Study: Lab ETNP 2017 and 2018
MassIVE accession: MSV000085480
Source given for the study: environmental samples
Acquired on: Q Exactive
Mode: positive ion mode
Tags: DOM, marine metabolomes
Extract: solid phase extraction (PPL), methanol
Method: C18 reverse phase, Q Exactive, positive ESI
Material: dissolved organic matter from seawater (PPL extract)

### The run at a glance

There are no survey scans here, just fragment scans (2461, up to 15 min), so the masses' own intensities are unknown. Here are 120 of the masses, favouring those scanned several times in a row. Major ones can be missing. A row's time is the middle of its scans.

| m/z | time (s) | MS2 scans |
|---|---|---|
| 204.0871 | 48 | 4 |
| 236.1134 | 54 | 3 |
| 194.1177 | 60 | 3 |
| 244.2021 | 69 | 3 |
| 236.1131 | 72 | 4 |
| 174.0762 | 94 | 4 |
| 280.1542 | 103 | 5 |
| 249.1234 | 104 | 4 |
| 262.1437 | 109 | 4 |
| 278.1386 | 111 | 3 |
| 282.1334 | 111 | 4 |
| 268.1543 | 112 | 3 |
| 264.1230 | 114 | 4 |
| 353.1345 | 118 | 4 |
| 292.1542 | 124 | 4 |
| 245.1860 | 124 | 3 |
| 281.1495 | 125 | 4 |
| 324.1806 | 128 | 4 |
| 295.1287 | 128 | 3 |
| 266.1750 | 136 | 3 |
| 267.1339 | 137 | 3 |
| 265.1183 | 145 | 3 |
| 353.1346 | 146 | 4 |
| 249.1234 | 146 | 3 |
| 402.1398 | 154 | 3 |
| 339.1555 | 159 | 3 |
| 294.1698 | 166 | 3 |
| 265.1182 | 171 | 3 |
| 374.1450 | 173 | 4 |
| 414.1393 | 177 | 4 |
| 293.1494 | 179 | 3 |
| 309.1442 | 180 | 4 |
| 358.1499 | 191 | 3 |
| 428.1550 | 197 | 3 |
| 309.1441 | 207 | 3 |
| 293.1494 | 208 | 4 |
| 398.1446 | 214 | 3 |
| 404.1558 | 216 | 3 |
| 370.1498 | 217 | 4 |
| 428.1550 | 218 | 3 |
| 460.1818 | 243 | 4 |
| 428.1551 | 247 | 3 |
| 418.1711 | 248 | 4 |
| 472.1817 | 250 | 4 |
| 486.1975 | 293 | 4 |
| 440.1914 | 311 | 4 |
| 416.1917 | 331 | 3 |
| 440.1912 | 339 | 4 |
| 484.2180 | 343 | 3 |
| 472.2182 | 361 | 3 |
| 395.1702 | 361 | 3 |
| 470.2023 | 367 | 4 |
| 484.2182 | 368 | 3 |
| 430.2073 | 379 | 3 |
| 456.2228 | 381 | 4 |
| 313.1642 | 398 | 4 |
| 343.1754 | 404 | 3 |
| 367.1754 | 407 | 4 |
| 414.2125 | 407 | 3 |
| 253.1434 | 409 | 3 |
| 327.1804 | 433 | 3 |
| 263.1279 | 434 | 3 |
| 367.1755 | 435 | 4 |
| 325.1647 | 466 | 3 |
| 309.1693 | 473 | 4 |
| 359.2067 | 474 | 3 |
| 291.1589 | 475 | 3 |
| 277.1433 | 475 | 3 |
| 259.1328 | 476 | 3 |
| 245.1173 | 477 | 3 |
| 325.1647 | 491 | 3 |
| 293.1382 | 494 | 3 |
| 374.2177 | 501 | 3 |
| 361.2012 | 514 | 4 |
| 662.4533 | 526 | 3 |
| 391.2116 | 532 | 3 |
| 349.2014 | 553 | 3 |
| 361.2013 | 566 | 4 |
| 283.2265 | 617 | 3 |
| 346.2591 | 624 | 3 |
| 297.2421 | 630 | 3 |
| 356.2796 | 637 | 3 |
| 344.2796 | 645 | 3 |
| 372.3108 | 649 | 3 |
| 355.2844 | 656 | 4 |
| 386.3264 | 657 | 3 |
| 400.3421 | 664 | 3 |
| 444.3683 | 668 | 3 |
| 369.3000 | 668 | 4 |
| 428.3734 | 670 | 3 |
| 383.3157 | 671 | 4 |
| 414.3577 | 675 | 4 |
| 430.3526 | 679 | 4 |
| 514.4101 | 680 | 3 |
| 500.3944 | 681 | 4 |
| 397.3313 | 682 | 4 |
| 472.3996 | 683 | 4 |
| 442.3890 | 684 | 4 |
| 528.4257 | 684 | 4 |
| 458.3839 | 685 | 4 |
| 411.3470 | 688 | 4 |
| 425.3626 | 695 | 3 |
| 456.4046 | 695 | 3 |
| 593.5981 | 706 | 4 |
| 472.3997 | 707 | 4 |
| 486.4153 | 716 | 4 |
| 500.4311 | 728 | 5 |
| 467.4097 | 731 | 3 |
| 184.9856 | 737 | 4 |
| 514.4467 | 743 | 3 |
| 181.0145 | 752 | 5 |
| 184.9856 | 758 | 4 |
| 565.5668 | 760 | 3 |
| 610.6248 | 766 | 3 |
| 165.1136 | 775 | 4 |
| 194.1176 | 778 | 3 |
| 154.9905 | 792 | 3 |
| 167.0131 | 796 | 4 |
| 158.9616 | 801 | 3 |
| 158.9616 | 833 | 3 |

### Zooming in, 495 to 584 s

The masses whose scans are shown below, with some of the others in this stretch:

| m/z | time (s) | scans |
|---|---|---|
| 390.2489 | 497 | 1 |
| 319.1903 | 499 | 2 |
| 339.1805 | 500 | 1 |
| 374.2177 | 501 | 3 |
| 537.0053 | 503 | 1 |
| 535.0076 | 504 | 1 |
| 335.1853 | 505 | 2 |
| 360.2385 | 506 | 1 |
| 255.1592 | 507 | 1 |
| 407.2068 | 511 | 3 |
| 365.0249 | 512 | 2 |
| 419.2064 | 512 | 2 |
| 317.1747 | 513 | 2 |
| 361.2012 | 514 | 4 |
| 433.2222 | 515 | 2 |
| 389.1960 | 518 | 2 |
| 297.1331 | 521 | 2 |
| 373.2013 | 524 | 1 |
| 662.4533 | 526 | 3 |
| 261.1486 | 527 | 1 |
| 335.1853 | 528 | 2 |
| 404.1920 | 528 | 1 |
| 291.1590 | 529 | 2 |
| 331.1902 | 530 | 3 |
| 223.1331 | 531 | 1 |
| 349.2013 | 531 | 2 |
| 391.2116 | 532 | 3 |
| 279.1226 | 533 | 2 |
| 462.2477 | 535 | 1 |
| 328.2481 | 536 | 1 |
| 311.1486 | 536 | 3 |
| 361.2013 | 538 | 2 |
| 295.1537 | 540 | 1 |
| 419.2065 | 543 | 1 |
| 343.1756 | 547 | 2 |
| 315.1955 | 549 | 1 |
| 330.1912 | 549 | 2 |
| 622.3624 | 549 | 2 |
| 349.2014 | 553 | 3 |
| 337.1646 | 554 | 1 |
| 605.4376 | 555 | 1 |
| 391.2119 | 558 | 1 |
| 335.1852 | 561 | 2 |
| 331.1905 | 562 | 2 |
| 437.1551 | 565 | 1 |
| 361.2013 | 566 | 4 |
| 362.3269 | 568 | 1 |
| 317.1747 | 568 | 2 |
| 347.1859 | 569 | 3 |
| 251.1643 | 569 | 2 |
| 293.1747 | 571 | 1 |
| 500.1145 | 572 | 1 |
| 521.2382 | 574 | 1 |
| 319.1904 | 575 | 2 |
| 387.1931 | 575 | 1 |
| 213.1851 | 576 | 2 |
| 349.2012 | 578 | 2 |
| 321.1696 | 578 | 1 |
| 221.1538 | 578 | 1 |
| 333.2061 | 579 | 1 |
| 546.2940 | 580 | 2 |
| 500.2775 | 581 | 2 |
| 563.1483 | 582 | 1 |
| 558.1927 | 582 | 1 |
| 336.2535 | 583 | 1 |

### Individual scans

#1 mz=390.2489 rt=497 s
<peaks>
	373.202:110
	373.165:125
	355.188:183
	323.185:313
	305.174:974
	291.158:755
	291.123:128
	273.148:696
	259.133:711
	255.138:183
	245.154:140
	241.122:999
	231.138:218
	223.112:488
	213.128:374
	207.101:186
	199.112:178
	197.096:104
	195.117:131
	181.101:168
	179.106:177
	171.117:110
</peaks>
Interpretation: C19H36NO7+; most likely C19H32O7 as [M+NH4]+. No structure assigned.
Peaks: 323.185: C18H27O5+; 305.174: C18H25O4+; 291.158: C17H23O4+; 273.148: C17H21O3+; 259.133: C16H19O3+; 245.154: C16H21O2+; 213.128: C15H17O+; 207.101: C12H15O3+; 199.112: C14H15O+; 197.096: C14H13O+; 195.117: C15H15+; 181.101: C14H13+; 179.106: C11H15O2+; 171.117: C13H15+

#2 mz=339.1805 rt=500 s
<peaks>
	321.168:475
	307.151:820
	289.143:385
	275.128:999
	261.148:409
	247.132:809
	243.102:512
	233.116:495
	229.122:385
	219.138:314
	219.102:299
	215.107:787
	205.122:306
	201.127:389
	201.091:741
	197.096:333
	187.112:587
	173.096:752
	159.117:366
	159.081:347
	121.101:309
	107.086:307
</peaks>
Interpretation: C18H27O6+; most likely C18H26O6 as [M+H]+. No structure assigned.
Peaks: 321.168: C18H25O5+ (loss of H2O); 289.143: C17H21O4+; 275.128: C16H19O4+; 261.148: C16H21O3+ (loss of C2H6O3); 247.132: C15H19O3+ (loss of C3H8O3); 243.102: C15H15O3+; 233.116: C14H17O3+; 229.122: C15H17O2+; 219.138: C14H19O2+; 219.102: C13H15O3+; 205.122: C13H17O2+; 201.127: C14H17O+; 187.112: C13H15O+; 173.096: C12H13O+; 159.117: C12H15+; 159.081: C11H11O+; 121.101: C9H13+; 107.086: C8H11+

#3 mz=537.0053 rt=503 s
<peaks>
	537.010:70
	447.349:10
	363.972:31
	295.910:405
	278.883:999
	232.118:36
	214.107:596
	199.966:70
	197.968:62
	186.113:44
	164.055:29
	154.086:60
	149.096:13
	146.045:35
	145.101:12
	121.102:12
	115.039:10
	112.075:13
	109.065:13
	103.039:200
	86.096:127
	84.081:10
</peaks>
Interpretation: Low-mass fragments fit 154.086 C8H12NO2+, 103.039 C4H7O3+, 86.096 C5H12N+. No confident formula. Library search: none.

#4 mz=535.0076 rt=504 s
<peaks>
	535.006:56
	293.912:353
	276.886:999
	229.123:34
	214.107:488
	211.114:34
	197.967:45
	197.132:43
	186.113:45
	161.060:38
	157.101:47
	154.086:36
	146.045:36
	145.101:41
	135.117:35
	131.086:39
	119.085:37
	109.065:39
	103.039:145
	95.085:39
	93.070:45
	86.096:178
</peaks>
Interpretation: Low-mass fragments fit 103.039 C4H7O3+, 86.096 C5H12N+. No confident formula. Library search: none.

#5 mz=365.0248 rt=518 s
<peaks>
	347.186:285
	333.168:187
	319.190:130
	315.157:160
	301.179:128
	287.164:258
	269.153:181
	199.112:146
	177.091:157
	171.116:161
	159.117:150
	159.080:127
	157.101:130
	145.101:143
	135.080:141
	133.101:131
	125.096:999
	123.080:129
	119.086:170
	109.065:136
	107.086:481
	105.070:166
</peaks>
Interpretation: Low-mass fragments fit 159.117 C12H15+, 157.101 C12H13+, 145.101 C11H13+, 135.080 C9H11O+, 133.101 C10H13+, 125.096 C8H13O+, 123.080 C8H11O+, 119.086 C9H11+, 109.065 C7H9O+, 107.086 C8H11+, 105.070 C8H9+. No confident formula. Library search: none.

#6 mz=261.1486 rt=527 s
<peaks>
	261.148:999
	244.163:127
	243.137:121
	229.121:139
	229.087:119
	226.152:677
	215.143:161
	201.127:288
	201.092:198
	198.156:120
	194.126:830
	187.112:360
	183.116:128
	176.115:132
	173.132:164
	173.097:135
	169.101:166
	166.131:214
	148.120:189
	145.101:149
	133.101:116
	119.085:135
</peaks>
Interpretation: The ion is C16H21O3+.
Peaks: 261.148: precursor; 243.137: C16H19O2+ (loss of H2O); 215.143: C15H19O+ (loss of CH2O2); 201.127: C14H17O+ (loss of C2H4O2); 201.092: C13H13O2+ (loss of C3H8O); 187.112: C13H15O+ (loss of C3H6O2); 183.116: C14H15+ (loss of C2H6O3); 173.132: C13H17+ (loss of C3H4O3); 173.097: C12H13O+ (loss of C4H8O2); 169.101: C13H13+ (loss of C3H8O3); 145.101: C11H13+; 133.101: C10H13+; 119.085: C9H11+

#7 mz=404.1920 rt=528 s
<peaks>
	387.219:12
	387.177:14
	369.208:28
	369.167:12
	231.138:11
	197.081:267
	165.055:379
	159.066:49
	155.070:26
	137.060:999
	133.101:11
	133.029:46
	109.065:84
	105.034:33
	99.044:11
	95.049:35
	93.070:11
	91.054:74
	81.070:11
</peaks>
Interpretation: Best ion formula, uncertain: C18H30NO9+.
Peaks: 197.081: C10H13O4+; 165.055: C9H9O3+; 159.066: C7H11O4+; 137.060: C8H9O2+; 133.029: C8H5O2+; 109.065: C7H9O+; 91.054: C7H7+

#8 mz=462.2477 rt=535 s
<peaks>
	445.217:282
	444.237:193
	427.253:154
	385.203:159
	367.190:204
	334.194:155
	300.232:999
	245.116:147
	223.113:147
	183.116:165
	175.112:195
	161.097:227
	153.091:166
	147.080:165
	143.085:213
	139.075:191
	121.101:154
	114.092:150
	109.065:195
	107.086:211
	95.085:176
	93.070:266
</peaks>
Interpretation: Best ion formula, uncertain: C25H36NO7+. This scan alone may not settle the call.
Possible structures for C25H35NO7 [M+H]+ (probability): iso-Lankacidinol, CC1=CCC(O)C=CC(C)=CC(NC(=O)C(C)O)C2(C)C(=O)OC(CC(O)C=C1)C(C)C2=O, p=15%; other, p=85%
Peaks: 444.237: C25H34NO6+ (loss of H2O); 367.190: C23H27O4+; 334.194: C23H26O2+•; 300.232: C20H30NO+; 223.113: C16H15O+; 183.116: C14H15+; 175.112: C12H15O+; 161.097: C11H13O+; 153.091: C9H13O2+; 147.080: C10H11O+; 143.085: C11H11+; 139.075: C8H11O2+; 121.101: C9H13+; 114.092: C6H12NO+; 109.065: C7H9O+; 107.086: C8H11+; 95.085: C7H11+; 93.070: C7H9+

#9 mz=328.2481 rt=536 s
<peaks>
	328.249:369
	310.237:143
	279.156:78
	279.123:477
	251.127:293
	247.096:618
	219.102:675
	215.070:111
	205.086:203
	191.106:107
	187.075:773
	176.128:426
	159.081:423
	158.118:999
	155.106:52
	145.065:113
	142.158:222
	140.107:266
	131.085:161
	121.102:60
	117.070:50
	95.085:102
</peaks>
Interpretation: [M+H]+ of C18H33NO4; probably CC(C)CC1NC(=O)CCCCCCCC(C)OC(=O)CC1O or a near isomer.

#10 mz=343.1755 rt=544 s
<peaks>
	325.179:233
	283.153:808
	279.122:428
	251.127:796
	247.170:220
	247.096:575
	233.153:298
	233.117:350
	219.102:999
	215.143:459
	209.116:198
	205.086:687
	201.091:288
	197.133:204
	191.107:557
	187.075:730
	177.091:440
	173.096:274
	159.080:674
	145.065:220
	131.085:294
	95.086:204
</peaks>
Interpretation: C17H27O7+; most likely C17H26O7 as [M+H]+. No structure assigned.
Peaks: 283.153: C15H23O5+ (loss of C2H4O2); 279.122: C15H19O5+; 247.170: C16H23O2+ (loss of CH4O5); 247.096: C14H15O4+; 233.153: C15H21O2+; 233.117: C14H17O3+; 215.143: C15H19O+; 209.116: C12H17O3+; 197.133: C15H17+; 191.107: C12H15O2+; 187.075: C12H11O2+; 177.091: C11H13O2+; 173.096: C12H13O+; 159.080: C11H11O+; 145.065: C10H9O+; 131.085: C10H11+; 95.086: C7H11+

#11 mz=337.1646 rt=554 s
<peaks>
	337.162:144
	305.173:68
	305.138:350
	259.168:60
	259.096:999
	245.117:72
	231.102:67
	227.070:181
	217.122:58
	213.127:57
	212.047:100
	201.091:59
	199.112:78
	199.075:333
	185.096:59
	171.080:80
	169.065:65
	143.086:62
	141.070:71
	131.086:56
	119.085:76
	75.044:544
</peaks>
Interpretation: C18H25O6+; most likely C18H24O6 as [M+H]+. No structure assigned.
Peaks: 337.162: precursor; 305.138: C17H21O5+ (loss of CH4O); 259.096: C15H15O4+; 245.117: C15H17O3+ (loss of C3H8O3); 231.102: C14H15O3+; 217.122: C14H17O2+; 213.127: C15H17O+; 201.091: C13H13O2+; 199.112: C14H15O+; 185.096: C13H13O+; 171.080: C12H11O+; 169.065: C12H9O+; 143.086: C11H11+; 141.070: C11H9+; 131.086: C10H11+; 119.085: C9H11+; 75.044: C3H7O2+

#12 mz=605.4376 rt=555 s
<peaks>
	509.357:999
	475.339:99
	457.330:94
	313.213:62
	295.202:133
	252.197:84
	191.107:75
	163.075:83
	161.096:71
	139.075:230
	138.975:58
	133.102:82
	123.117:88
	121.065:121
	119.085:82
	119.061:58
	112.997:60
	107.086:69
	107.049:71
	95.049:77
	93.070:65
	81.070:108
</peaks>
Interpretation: Low-mass fragments fit 133.102 C10H13+, 123.117 C9H15+, 121.065 C8H9O+, 119.085 C9H11+, 119.061 C7H7N2+, 107.086 C8H11+, 95.049 C6H7O+, 93.070 C7H9+, 81.070 C6H9+. Tentative formulas, best first: C31H61N2O9+ 0.45. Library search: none.

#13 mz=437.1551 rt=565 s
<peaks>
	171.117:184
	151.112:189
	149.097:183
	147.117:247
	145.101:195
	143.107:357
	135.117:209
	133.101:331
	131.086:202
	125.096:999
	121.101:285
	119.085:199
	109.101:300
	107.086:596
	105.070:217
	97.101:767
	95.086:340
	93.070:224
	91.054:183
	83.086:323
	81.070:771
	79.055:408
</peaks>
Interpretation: Low-mass fragments fit 171.117 C13H15+, 151.112 C10H15O+, 149.097 C10H13O+, 147.117 C11H15+, 145.101 C11H13+, 143.107 C8H15O2+, 135.117 C10H15+, 133.101 C10H13+, 131.086 C10H11+, 125.096 C8H13O+, 121.101 C9H13+, 119.085 C9H11+, 109.101 C8H13+, 107.086 C8H11+, 105.070 C8H9+, 97.101 C7H13+, 95.086 C7H11+, 93.070 C7H9+, 91.054 C7H7+, 83.086 C6H11+, 81.070 C6H9+, 79.055 C6H7+. Tentative formulas, best first: C32H21O2+ 0.31; C20H25N2O9+ 0.16. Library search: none.

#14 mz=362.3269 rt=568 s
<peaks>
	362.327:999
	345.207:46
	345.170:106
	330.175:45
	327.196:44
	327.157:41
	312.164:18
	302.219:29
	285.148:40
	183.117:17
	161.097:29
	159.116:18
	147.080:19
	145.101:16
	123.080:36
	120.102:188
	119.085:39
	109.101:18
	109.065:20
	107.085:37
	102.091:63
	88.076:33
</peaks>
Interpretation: Best ion formula, uncertain: C20H44NO4+.
Peaks: 362.327: precursor; 159.116: C12H15+; 145.101: C11H13+; 123.080: C8H11O+; 120.102: C5H14NO2+; 119.085: C9H11+; 109.101: C8H13+; 109.065: C7H9O+; 107.085: C8H11+; 102.091: C5H12NO+; 88.076: C4H10NO+

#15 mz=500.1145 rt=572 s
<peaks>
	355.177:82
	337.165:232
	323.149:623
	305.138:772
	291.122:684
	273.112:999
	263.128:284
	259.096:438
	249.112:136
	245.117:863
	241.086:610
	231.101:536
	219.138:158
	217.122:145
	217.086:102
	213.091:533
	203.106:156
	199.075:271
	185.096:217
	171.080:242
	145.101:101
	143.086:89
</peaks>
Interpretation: Low-mass fragments fit 145.101 C11H13+, 143.086 C11H11+. Tentative formulas, best first: C19H22N3O13+ 0.18. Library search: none.

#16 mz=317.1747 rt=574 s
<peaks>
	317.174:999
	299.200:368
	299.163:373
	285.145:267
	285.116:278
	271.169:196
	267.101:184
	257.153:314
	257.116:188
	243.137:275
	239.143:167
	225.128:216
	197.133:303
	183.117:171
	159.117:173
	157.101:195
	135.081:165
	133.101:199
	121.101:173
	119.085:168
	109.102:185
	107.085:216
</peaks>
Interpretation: The ion is C19H25O4+.
Peaks: 317.174: precursor; 299.163: C19H23O3+ (loss of H2O); 271.169: C18H23O2+ (loss of CH2O2); 257.153: C17H21O2+ (loss of C2H4O2); 257.116: C16H17O3+ (loss of C3H8O); 243.137: C16H19O2+ (loss of C3H6O2); 239.143: C17H19O+ (loss of C2H6O3); 225.128: C16H17O+ (loss of C3H8O3); 197.133: C15H17+; 183.117: C14H15+; 159.117: C12H15+; 157.101: C12H13+; 135.081: C9H11O+; 133.101: C10H13+; 121.101: C9H13+; 119.085: C9H11+; 109.102: C8H13+; 107.085: C8H11+

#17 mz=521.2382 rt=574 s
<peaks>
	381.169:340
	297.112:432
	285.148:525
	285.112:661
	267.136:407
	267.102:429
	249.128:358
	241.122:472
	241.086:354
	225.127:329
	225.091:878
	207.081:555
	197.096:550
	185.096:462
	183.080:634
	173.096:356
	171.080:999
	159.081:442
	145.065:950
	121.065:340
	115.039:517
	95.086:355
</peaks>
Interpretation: Best ion formula, uncertain: C27H37O10+.
Peaks: 297.112: C18H17O4+; 285.148: C18H21O3+; 285.112: C17H17O4+; 267.102: C17H15O3+; 249.128: C18H17O+; 241.122: C16H17O2+; 241.086: C15H13O3+; 225.127: C16H17O+; 225.091: C15H13O2+; 207.081: C15H11O+; 197.096: C14H13O+; 185.096: C13H13O+; 183.080: C13H11O+; 173.096: C12H13O+; 171.080: C12H11O+; 159.081: C11H11O+; 145.065: C10H9O+; 121.065: C8H9O+; 115.039: C5H7O3+; 95.086: C7H11+

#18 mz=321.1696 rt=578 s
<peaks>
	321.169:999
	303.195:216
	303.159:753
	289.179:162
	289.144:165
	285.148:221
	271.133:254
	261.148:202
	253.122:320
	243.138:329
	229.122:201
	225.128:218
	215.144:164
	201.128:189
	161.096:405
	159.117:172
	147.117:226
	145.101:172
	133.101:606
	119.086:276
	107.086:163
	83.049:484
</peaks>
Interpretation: C18H25O5+; most likely C18H24O5 as [M+H]+. No structure assigned.
Peaks: 321.169: precursor; 303.159: C18H23O4+ (loss of H2O); 289.144: C17H21O4+ (loss of CH4O); 285.148: C18H21O3+ (loss of 2 H2O); 271.133: C17H19O3+; 261.148: C16H21O3+ (loss of C2H4O2); 253.122: C17H17O2+; 243.138: C16H19O2+ (loss of C2H6O3); 229.122: C15H17O2+ (loss of C3H8O3); 225.128: C16H17O+; 215.144: C15H19O+; 201.128: C14H17O+; 161.096: C11H13O+; 159.117: C12H15+; 147.117: C11H15+; 145.101: C11H13+; 133.101: C10H13+; 119.086: C9H11+; 107.086: C8H11+; 83.049: C5H7O+

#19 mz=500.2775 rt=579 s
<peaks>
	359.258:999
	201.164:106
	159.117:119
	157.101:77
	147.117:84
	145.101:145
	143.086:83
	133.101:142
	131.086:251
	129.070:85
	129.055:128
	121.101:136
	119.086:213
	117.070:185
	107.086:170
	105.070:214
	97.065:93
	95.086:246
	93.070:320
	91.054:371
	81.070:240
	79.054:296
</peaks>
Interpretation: [M+H]+ of LPE 20:5, C25H42NO7P (rule-based lipid annotation).
Peaks: 359.258: C23H35O3+; 201.164: C15H21+; 159.117: C12H15+; 157.101: C12H13+; 147.117: C11H15+; 145.101: C11H13+; 143.086: C11H11+; 133.101: C10H13+; 131.086: C10H11+; 129.070: C10H9+; 129.055: C6H9O3+; 121.101: C9H13+; 119.086: C9H11+; 117.070: C9H9+; 107.086: C8H11+; 105.070: C8H9+; 97.065: C6H9O+; 95.086: C7H11+; 93.070: C7H9+; 91.054: C7H7+; 81.070: C6H9+; 79.054: C6H7+

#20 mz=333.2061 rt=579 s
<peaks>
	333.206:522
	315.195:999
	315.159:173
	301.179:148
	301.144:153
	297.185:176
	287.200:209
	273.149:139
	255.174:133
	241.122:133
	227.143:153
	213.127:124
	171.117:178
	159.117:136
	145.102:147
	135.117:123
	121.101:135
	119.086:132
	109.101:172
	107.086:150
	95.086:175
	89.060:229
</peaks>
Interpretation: The ion is C20H29O4+.
Peaks: 333.206: precursor; 315.195: C20H27O3+ (loss of H2O); 301.179: C19H25O3+ (loss of CH4O); 297.185: C20H25O2+ (loss of 2 H2O); 287.200: C19H27O2+ (loss of CH2O2); 273.149: C17H21O3+ (loss of C3H8O); 255.174: C18H23O+ (loss of C2H6O3); 227.143: C16H19O+; 213.127: C15H17O+; 171.117: C13H15+; 159.117: C12H15+; 145.102: C11H13+; 135.117: C10H15+; 121.101: C9H13+; 119.086: C9H11+; 109.101: C8H13+; 107.086: C8H11+; 95.086: C7H11+

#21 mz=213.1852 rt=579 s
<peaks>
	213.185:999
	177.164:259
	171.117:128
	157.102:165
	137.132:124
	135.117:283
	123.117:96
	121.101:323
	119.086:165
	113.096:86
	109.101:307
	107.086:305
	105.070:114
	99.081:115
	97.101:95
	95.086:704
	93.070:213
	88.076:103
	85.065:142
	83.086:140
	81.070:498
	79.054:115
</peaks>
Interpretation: The ion is C13H25O2+.
Peaks: 213.185: precursor; 177.164: C13H21+ (loss of 2 H2O); 137.132: C10H17+ (loss of C3H8O2); 135.117: C10H15+; 123.117: C9H15+ (loss of C4H10O2); 113.096: C7H13O+; 109.101: C8H13+; 107.086: C8H11+; 105.070: C8H9+; 99.081: C6H11O+; 97.101: C7H13+; 95.086: C7H11+; 93.070: C7H9+; 85.065: C5H9O+; 83.086: C6H11+; 81.070: C6H9+; 79.054: C6H7+

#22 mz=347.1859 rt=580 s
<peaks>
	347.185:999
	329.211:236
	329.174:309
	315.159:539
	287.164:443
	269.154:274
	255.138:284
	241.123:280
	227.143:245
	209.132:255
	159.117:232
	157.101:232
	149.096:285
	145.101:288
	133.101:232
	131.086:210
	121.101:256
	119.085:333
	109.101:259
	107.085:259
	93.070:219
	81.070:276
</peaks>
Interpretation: The ion is C20H27O5+.
Peaks: 347.185: precursor; 329.174: C20H25O4+ (loss of H2O); 315.159: C19H23O4+ (loss of CH4O); 287.164: C18H23O3+ (loss of C2H4O2); 269.154: C18H21O2+ (loss of C2H6O3); 255.138: C17H19O2+ (loss of C3H8O3); 241.123: C16H17O2+; 227.143: C16H19O+; 209.132: C16H17+; 159.117: C12H15+; 157.101: C12H13+; 149.096: C10H13O+; 145.101: C11H13+; 133.101: C10H13+; 131.086: C10H11+; 121.101: C9H13+; 119.085: C9H11+; 109.101: C8H13+; 107.085: C8H11+; 93.070: C7H9+; 81.070: C6H9+

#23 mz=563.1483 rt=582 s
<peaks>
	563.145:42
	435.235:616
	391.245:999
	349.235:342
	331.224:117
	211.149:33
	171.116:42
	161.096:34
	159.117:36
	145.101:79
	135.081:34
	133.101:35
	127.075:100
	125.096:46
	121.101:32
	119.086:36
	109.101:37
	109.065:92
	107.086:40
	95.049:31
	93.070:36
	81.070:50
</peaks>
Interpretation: Low-mass fragments fit 145.101 C11H13+, 127.075 C7H11O2+, 109.065 C7H9O+, 81.070 C6H9+. No confident formula. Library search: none.

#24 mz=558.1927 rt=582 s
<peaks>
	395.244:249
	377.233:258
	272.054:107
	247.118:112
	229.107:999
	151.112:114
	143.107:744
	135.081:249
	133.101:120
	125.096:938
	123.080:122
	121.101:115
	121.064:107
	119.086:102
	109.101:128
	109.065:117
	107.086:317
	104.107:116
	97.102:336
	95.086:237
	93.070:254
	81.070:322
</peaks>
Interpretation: Low-mass fragments fit 151.112 C10H15O+, 143.107 C8H15O2+, 135.081 C9H11O+, 133.101 C10H13+, 125.096 C8H13O+, 123.080 C8H11O+, 121.101 C9H13+, 119.086 C9H11+, 109.101 C8H13+, 109.065 C7H9O+, 107.086 C8H11+, 104.107 C5H14NO+, 97.102 C7H13+, 95.086 C7H11+, 93.070 C7H9+, 81.070 C6H9+. Tentative formulas, best first: C19H38NNaO14P+ 0.15. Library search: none.

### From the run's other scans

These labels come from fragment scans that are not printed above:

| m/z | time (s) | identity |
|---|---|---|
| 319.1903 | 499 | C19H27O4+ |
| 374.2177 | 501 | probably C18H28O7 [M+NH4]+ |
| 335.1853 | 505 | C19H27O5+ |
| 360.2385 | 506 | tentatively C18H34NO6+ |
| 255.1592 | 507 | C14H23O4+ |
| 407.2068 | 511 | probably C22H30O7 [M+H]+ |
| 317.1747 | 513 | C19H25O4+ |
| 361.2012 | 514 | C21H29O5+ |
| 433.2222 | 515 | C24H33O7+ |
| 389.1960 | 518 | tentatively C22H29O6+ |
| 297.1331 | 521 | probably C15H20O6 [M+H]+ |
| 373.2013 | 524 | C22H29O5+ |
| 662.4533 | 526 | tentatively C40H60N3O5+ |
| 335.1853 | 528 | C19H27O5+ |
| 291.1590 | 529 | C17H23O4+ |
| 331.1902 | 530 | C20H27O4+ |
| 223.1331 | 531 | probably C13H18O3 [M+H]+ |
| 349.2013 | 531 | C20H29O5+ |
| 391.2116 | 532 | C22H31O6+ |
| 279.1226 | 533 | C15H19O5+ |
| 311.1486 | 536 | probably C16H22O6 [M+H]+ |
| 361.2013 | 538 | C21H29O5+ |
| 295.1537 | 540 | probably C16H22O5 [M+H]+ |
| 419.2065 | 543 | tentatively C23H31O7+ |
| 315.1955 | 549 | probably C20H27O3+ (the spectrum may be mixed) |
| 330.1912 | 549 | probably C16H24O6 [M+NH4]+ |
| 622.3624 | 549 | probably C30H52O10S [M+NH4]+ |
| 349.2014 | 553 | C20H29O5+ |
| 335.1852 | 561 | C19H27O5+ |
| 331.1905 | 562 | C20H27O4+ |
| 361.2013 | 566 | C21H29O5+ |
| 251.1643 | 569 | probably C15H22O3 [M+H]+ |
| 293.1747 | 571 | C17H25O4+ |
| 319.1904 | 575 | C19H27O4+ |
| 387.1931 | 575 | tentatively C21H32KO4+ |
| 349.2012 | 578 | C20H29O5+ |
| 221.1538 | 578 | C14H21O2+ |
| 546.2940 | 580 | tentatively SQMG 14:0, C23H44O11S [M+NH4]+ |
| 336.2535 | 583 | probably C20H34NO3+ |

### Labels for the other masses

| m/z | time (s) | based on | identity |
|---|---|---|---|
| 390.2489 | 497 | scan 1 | probably C19H32O7 [M+NH4]+ |
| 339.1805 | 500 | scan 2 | probably C18H26O6 [M+H]+ |
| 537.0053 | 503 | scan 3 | not assigned |
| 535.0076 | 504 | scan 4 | not assigned |
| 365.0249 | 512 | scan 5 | not assigned |
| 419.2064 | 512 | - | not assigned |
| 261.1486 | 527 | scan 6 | C16H21O3+ |
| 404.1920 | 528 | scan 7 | tentatively C18H30NO9+ |
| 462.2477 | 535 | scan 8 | tentatively C25H36NO7+ |
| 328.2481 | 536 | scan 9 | likely CC(C)CC1NC(=O)CCCCCCCC(C)OC(=O)CC1O or an isomer, C18H33NO4 [M+H]+ |
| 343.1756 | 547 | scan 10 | probably C17H26O7 [M+H]+ |
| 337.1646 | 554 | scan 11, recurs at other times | probably C18H24O6 [M+H]+ (perhaps background, or a peak's tail) |
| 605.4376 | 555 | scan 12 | not assigned |
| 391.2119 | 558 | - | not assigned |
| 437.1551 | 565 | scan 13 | not assigned |
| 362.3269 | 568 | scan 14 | tentatively C20H44NO4+ |
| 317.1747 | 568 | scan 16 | C19H25O4+ |
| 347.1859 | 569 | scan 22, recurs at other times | C20H27O5+ (perhaps background, or a peak's tail) |
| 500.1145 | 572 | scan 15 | not assigned |
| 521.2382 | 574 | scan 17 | tentatively C27H37O10+ |
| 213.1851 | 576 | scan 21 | C13H25O2+ |
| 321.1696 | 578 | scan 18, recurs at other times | probably C18H24O5 [M+H]+ (perhaps background, or a peak's tail) |
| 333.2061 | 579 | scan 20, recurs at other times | C20H29O4+ (perhaps background, or a peak's tail) |
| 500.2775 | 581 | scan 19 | LPE 20:5, C25H42NO7P [M+H]+ |
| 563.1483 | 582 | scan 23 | not assigned |
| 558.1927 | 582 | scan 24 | not assigned |